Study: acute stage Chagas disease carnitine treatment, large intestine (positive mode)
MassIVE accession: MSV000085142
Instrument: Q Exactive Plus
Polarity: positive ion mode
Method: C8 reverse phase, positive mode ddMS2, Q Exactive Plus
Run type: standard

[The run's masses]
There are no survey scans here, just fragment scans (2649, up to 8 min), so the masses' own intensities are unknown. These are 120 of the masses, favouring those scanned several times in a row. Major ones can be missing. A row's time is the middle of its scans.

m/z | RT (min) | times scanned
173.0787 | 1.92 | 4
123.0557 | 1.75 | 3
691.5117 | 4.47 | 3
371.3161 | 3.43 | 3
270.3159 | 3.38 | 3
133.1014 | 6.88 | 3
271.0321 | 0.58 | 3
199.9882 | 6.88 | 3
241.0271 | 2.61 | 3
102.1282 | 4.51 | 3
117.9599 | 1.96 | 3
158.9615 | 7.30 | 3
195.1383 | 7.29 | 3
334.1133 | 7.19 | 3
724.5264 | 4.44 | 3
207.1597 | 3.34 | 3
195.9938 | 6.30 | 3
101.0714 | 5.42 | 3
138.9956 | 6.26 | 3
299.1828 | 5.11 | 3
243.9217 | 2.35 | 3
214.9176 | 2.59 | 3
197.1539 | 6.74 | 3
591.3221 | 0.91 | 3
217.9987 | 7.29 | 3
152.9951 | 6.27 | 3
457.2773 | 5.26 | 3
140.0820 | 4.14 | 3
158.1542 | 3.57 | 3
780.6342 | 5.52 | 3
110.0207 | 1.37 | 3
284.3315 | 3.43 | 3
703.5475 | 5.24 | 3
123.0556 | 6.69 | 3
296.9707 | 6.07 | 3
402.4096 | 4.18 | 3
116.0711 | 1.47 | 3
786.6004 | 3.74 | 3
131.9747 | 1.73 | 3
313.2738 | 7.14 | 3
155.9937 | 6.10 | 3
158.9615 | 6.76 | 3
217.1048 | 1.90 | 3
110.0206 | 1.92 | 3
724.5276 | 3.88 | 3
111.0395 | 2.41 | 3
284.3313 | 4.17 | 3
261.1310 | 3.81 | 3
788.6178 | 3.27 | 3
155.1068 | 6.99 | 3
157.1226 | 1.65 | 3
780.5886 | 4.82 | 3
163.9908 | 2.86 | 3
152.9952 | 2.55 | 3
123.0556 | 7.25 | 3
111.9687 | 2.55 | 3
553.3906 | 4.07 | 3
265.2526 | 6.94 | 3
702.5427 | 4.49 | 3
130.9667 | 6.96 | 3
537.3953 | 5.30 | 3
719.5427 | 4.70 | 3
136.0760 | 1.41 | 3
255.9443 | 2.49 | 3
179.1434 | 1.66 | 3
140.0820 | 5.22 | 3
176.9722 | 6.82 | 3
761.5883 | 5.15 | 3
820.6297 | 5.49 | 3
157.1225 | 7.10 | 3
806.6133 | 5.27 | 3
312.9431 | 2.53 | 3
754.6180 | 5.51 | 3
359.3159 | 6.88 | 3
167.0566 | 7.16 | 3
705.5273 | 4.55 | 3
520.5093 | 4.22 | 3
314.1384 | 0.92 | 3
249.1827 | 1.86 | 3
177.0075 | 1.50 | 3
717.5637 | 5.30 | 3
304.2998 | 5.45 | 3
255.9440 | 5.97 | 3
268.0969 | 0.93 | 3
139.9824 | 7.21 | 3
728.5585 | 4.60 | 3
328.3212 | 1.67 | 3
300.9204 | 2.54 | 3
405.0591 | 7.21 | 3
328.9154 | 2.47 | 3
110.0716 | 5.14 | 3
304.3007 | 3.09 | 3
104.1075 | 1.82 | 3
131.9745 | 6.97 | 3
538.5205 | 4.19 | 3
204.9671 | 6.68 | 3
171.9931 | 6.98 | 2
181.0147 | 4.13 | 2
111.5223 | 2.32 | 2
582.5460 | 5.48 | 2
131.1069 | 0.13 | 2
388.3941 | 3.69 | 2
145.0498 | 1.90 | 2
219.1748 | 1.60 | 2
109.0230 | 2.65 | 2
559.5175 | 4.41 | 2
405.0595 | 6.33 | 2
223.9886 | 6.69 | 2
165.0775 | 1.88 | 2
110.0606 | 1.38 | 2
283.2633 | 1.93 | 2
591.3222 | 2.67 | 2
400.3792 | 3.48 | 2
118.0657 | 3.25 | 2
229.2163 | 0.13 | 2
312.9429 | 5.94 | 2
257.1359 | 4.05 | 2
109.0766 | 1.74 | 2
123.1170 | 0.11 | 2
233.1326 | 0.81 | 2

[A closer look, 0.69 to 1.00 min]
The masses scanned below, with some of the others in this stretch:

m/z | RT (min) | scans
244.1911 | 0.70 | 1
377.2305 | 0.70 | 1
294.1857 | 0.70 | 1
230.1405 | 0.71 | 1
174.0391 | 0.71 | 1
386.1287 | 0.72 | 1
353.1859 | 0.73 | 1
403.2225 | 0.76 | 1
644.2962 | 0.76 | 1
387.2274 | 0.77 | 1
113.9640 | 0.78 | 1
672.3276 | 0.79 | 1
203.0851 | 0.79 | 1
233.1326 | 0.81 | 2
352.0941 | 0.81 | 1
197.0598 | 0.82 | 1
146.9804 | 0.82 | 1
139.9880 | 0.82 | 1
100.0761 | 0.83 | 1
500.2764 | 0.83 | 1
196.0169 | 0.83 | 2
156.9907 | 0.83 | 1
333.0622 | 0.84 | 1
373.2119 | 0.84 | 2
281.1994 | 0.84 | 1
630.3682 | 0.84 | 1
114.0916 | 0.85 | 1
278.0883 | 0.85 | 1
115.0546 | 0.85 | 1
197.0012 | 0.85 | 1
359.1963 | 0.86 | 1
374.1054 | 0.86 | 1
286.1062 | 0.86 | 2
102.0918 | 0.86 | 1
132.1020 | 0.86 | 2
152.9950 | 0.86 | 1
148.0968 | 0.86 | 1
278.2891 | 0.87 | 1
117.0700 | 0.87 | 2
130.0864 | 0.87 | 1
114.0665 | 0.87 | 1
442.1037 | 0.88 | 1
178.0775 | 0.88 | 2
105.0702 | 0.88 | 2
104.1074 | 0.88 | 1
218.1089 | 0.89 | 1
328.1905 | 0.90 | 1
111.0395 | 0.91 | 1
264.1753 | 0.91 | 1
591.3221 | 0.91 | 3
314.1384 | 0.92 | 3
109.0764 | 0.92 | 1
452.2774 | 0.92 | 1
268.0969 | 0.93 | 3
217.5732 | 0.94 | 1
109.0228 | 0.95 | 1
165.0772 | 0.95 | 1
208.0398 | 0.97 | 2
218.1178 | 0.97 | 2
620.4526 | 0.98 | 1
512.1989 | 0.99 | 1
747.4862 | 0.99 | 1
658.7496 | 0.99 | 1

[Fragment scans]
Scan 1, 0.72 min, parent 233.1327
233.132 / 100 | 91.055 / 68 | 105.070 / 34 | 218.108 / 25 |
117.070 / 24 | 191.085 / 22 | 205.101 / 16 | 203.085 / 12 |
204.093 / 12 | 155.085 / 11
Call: Composition C18H17+; not identified further.
Fragment ions:
  m/z 91.055 C7H7+
  m/z 105.070 C8H9+
  m/z 117.070 C9H9+
  m/z 155.085 C12H11+ (loss of C6H6)
  m/z 191.085 C15H11+ (loss of C3H6)
  m/z 203.085 C16H11+ (loss of C2H6)
  m/z 205.101 C16H13+ (loss of C2H4)
  m/z 218.108 C17H14+•
  m/z 233.132 C18H17+ (precursor)

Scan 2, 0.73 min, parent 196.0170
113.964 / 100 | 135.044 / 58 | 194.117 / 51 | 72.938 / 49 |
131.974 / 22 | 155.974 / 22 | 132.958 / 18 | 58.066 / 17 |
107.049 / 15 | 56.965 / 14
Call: Reads as iron adduct ion (FeC6H10N3O+).

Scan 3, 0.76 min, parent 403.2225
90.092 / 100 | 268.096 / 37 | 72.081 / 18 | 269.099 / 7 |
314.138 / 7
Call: Small ions: 90.092 C4H12NO+, 72.081 C4H10N+.

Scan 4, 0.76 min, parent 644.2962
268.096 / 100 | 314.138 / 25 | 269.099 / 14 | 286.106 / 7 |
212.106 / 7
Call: [2M+NH4]+ of C18H19NO4, probably Coumarin 314, CCOC(=O)c1cc2cc3c4c(c2oc1=O)CCCN4CCC3. Class: Coumarins and derivatives. This ion alone may not settle the call.
Fragment ions:
  m/z 268.096 C16H14NO3+ (*C(=O)c1cc2cc3c4c(c2oc1=O)CCCN4CCC3)
  m/z 314.138 C15H22O7+•

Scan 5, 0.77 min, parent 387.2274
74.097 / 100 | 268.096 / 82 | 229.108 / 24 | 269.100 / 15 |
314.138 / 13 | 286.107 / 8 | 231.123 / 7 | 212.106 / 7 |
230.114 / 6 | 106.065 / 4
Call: Small ions: 74.097 C4H12N+. Ranked ion formulas (unconfirmed): C22H31N2O4+, score 0.17.

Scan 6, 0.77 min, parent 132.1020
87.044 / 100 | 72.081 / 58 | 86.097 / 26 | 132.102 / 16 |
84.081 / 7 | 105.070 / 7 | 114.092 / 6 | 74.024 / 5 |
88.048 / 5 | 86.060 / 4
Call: Ion C6H14NO2+, likely [M+H]+ of C6H13NO2; structure open.
Fragment ions:
  m/z 72.081 C4H10N+ (loss of C2H4O2)
  m/z 74.024 C2H4NO2+ (loss of C4H10)
  m/z 84.081 C5H10N+ (loss of CH4O2)
  m/z 86.060 C4H8NO+ (loss of C2H6O)
  m/z 86.097 C5H12N+ (loss of CH2O2)
  m/z 87.044 C4H7O2+ (loss of C2H7N)
  m/z 114.092 C6H12NO+ (loss of H2O)
  m/z 132.102 C6H14NO2+ (precursor)

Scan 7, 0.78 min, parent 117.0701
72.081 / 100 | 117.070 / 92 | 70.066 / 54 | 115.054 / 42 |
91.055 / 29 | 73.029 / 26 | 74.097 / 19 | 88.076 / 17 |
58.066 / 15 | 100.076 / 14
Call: Small ions: 115.054 C9H7+, 91.055 C7H7+. Commonly read as 91.055 (benzyl or tropylium), though other structures fit.

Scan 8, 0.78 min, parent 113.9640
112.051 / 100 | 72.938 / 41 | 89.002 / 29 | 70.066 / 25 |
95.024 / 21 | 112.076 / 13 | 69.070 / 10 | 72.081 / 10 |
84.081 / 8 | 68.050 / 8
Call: No confident match or formula.

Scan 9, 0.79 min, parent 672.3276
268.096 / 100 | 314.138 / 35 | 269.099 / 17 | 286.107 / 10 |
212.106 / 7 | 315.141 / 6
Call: Ranked ion formulas (unconfirmed): C38H46N3O8+, score 0.09.

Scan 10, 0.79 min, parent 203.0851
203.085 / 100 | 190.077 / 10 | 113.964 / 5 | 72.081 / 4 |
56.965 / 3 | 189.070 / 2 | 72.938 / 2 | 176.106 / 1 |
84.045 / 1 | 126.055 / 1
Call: Small ions: 84.045 C4H6NO+, 72.081 C4H10N+.

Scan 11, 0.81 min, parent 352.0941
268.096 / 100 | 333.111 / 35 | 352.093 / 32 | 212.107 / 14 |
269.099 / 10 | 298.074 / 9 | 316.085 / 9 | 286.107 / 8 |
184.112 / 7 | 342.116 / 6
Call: Comes out with scan 4, and together they fit one molecule, C18H19NO4, as [2M+NH4]+ there and [M+K]+ here. [M+K]+ of C18H19NO4; probably Coumarin 314, CCOC(=O)c1cc2cc3c4c(c2oc1=O)CCCN4CCC3 or a near isomer.
Chance of each structure for C18H19NO4 [M+K]+:
  0.47 Coumarin 314, CCOC(=O)c1cc2cc3c4c(c2oc1=O)CCCN4CCC3
  0.53 something else
Fragment ions:
  m/z 184.112 C13H14N+
  m/z 212.107 C14H14NO+
  m/z 268.096 C16H14NO3+ (loss of C2H5KO)
  m/z 286.107 C16H16NO4+ (loss of C2H3K)
  m/z 352.093 C18H19KNO4+ (precursor)

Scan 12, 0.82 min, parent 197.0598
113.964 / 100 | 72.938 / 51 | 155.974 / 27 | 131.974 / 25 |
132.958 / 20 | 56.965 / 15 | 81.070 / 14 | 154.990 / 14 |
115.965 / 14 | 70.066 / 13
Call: Small ions: 70.066 C4H8N+.

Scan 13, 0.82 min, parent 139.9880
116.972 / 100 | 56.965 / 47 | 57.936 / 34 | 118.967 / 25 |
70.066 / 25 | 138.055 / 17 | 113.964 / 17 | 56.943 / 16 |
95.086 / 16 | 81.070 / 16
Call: Reads as inorganic or metal-containing ion. A better scan would help confirm this.

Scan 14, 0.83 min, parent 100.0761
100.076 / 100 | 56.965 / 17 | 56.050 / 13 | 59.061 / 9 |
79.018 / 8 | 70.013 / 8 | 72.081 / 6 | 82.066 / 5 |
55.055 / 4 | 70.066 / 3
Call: Composition C5H10NO+; not identified further. A better scan would help confirm this.

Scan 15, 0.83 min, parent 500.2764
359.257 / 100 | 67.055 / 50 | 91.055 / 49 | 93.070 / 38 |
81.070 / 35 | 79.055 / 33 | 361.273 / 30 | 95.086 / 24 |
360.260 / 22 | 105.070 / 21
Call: lysophosphatidylethanolamine; LPE 20:5; C25H42NO7P; [M+H]+.
Fragment ions:
  m/z 67.055 C5H7+
  m/z 79.055 C6H7+
  m/z 81.070 C6H9+
  m/z 91.055 C7H7+
  m/z 93.070 C7H9+
  m/z 95.086 C7H11+
  m/z 105.070 C8H9+
  m/z 359.257 C23H35O3+

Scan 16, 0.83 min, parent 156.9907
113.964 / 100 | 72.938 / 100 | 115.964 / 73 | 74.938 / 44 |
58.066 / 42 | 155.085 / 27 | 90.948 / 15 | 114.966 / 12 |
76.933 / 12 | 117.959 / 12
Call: Reads as inorganic or metal-containing ion.

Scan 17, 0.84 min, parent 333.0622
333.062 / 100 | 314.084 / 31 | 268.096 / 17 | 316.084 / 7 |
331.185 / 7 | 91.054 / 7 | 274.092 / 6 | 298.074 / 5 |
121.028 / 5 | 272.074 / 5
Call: Small ions: 91.054 C7H7+. Commonly read as 91.054 (benzyl or tropylium), though other structures fit.

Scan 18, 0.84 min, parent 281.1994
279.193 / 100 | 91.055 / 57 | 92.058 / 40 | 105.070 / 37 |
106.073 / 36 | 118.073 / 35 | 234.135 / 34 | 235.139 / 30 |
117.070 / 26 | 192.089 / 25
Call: Small ions: 117.070 C9H9+, 105.070 C8H9+, 91.055 C7H7+. Commonly read as 91.055 (benzyl or tropylium), though other structures fit.

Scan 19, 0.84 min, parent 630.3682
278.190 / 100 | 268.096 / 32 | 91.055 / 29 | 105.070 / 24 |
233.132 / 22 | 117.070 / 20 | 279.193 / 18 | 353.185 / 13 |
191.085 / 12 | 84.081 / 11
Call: Small ions: 117.070 C9H9+, 105.070 C8H9+, 91.055 C7H7+, 84.081 C5H10N+. Commonly read as 91.055 (benzyl or tropylium), though other structures fit.

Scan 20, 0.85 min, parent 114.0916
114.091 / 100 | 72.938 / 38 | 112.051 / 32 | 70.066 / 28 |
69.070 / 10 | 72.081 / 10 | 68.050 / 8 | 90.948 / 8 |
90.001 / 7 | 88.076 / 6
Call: Ion C6H12NO+, likely [M+H]+ of C6H11NO; structure open.

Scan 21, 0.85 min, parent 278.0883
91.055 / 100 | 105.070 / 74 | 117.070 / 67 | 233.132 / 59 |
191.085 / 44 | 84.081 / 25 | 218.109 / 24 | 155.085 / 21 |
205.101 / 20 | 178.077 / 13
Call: Small ions: 155.085 C12H11+, 117.070 C9H9+, 105.070 C8H9+, 84.081 C5H10N+. Commonly read as 84.081 (lysine or pipecolate immonium), though other structures fit.

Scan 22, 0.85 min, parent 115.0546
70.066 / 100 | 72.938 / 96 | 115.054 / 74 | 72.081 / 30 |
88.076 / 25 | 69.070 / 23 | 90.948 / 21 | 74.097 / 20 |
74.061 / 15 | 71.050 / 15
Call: Not annotated.

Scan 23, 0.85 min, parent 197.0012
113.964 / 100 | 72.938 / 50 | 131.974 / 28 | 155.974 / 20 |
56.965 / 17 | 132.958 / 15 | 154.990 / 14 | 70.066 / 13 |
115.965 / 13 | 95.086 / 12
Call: Losses from the precursor: C2H2O to 154.990.

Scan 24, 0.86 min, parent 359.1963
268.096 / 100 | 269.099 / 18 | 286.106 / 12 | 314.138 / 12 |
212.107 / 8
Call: Composition C20H27N2O4+; not identified further. Some main peaks are unassigned, so the spectrum may be mixed.

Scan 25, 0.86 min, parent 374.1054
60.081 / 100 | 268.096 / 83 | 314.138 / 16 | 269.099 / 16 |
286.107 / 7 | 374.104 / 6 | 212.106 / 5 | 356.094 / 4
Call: Composition C13H21NNaO10+; not identified further. This ion alone may not settle the call.

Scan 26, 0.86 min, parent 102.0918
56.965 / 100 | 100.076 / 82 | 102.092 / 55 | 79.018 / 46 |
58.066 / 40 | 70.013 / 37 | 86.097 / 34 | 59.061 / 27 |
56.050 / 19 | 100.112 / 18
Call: Best ion formula, uncertain: C5H12NO+.

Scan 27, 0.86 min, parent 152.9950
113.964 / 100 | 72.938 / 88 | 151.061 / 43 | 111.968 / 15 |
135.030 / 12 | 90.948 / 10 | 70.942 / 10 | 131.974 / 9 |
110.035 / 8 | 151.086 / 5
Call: Reads as inorganic or metal-containing ion.

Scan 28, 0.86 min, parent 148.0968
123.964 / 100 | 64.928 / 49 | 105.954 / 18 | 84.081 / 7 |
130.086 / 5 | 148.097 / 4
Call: Composition C6H14NO3+; not identified further. Some main peaks are unassigned, so the spectrum may be mixed.

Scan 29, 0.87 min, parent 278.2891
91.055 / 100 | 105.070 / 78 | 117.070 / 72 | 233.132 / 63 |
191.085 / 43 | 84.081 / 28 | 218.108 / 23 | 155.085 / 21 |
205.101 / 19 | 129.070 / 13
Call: Not annotated.

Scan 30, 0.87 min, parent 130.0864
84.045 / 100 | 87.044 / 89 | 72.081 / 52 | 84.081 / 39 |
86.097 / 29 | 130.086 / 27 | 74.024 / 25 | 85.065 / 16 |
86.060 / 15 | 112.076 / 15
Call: Ion C6H12NO2+, likely [M+H]+ of C6H11NO2; structure open.
Fragment ions:
  m/z 72.081 C4H10N+ (loss of C2H2O2)
  m/z 74.024 C2H4NO2+ (loss of C4H8)
  m/z 84.045 C4H6NO+ (loss of C2H6O)
  m/z 84.081 C5H10N+ (loss of CH2O2)
  m/z 85.065 C5H9O+ (loss of CH3NO)
  m/z 86.060 C4H8NO+ (loss of C2H4O)
  m/z 86.097 C5H12N+ (loss of CO2)
  m/z 87.044 C4H7O2+ (loss of C2H5N)
  m/z 112.076 C6H10NO+ (loss of H2O)
  m/z 130.086 C6H12NO2+ (precursor)

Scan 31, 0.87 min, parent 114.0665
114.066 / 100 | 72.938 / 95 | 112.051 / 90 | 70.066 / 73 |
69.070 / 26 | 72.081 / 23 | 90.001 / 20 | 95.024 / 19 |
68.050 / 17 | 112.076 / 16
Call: Best ion formula, uncertain: C4H8N3O+. A better scan would help confirm this.

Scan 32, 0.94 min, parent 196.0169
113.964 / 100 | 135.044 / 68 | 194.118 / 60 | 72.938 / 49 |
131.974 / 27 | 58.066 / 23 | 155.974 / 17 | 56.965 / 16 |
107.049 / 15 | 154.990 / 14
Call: Reads as iron adduct ion (FeC6H10N3O+).

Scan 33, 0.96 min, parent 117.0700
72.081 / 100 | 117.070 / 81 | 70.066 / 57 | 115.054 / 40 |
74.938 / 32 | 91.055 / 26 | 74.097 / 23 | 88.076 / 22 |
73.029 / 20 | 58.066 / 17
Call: Small ions: 115.054 C9H7+, 91.055 C7H7+. Commonly read as 91.055 (benzyl or tropylium), though other structures fit.

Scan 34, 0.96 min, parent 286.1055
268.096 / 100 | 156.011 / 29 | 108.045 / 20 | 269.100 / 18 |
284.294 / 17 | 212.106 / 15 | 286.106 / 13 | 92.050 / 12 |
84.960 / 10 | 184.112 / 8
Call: [M+H]+ of C16H15NO4; best candidate, uncertain: Coumarin 343, O=C(O)c1cc2cc3c4c(c2oc1=O)CCCN4CCC3.
Chance of each structure for C16H15NO4 [M+H]+:
  0.68 Coumarin 343, O=C(O)c1cc2cc3c4c(c2oc1=O)CCCN4CCC3
  0.03 O=C(O)c1cc2c3c4c(cc2oc1=O)CCCN4CCC3
  0.29 something else
Fragment ions:
  m/z 92.050 C6H6N+
  m/z 108.045 C6H6NO+
  m/z 184.112 C13H14N+
  m/z 212.106 C14H14NO+ (loss of C2H2O3)
  m/z 268.096 C16H14NO3+ (loss of H2O)
  m/z 286.106 C16H16NO4+ (precursor)

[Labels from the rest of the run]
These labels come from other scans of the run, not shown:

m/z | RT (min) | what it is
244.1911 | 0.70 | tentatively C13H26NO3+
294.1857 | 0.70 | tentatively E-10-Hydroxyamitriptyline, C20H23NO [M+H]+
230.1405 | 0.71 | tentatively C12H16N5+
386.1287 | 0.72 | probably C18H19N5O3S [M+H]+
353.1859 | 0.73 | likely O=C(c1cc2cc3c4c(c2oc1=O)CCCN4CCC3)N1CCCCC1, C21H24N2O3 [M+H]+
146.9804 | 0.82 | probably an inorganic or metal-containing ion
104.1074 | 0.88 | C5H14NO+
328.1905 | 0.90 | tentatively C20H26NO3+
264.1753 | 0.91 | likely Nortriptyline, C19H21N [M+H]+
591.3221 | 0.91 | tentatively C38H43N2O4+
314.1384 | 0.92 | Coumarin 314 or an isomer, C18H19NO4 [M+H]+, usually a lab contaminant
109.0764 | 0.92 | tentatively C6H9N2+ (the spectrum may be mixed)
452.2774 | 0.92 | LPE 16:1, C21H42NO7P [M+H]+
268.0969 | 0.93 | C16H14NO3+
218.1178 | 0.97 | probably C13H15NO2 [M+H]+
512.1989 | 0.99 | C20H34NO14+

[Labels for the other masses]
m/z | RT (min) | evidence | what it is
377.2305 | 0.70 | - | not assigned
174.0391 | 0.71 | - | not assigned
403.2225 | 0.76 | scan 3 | not assigned
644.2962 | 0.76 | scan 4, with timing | probably [2M+NH4]+ of the molecule that gives 352.0941 (likely Coumarin 314 or an isomer), usually a lab contaminant
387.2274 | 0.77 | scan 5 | not assigned
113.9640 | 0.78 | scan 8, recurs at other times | not assigned (perhaps background, or a peak's tail)
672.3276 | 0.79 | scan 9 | not assigned
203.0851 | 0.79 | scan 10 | not assigned
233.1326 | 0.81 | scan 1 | C18H17+
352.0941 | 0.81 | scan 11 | likely Coumarin 314 or an isomer, C18H19NO4 [M+K]+, usually a lab contaminant
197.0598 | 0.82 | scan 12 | not assigned
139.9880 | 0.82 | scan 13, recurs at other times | probably an inorganic or metal-containing ion (perhaps background, or a peak's tail)
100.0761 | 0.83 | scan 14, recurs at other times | probably C5H10NO+ (perhaps background, or a peak's tail)
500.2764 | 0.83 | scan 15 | LPE 20:5, C25H42NO7P [M+H]+
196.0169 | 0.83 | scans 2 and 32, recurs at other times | probably an iron adduct ion (perhaps background, or a peak's tail)
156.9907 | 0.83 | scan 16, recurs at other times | probably an inorganic or metal-containing ion (perhaps background, or a peak's tail)
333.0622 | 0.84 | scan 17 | not assigned
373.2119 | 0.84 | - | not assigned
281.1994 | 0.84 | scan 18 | not assigned
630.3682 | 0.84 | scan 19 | not assigned
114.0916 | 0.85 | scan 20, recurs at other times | probably C6H11NO [M+H]+ (perhaps background, or a peak's tail)
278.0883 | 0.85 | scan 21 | not assigned
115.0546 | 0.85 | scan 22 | not assigned
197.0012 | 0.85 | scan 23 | not assigned
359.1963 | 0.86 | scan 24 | probably C20H27N2O4+ (the spectrum may be mixed)
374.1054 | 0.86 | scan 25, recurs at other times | probably C13H21NNaO10+ (perhaps background, or a peak's tail)
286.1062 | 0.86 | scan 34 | tentatively Coumarin 343, C16H15NO4 [M+H]+, usually a lab contaminant
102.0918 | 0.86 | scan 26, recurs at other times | tentatively C5H12NO+ (perhaps background, or a peak's tail)
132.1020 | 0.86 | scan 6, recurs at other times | probably C6H13NO2 [M+H]+ (perhaps background, or a peak's tail)
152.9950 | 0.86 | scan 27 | probably an inorganic or metal-containing ion
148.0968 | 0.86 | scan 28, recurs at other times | probably C6H14NO3+ (the spectrum may be mixed) (perhaps background, or a peak's tail)
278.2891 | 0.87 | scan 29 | not assigned
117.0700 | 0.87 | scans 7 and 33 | not assigned
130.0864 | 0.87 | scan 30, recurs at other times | probably C6H11NO2 [M+H]+ (perhaps background, or a peak's tail)
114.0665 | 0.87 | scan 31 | tentatively C4H8N3O+
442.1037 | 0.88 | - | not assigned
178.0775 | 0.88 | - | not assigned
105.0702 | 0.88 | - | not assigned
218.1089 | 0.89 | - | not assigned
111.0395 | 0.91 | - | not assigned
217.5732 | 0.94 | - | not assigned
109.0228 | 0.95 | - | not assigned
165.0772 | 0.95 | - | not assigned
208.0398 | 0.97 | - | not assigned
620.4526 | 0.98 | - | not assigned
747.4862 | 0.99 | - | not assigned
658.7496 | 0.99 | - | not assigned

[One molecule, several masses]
- At 0.81 min, 2 masses probably come from one molecule, likely Coumarin 314 or an isomer (C18H19NO4), usually a lab contaminant: 352.0941 [M+K]+ and 644.2962 [2M+NH4]+.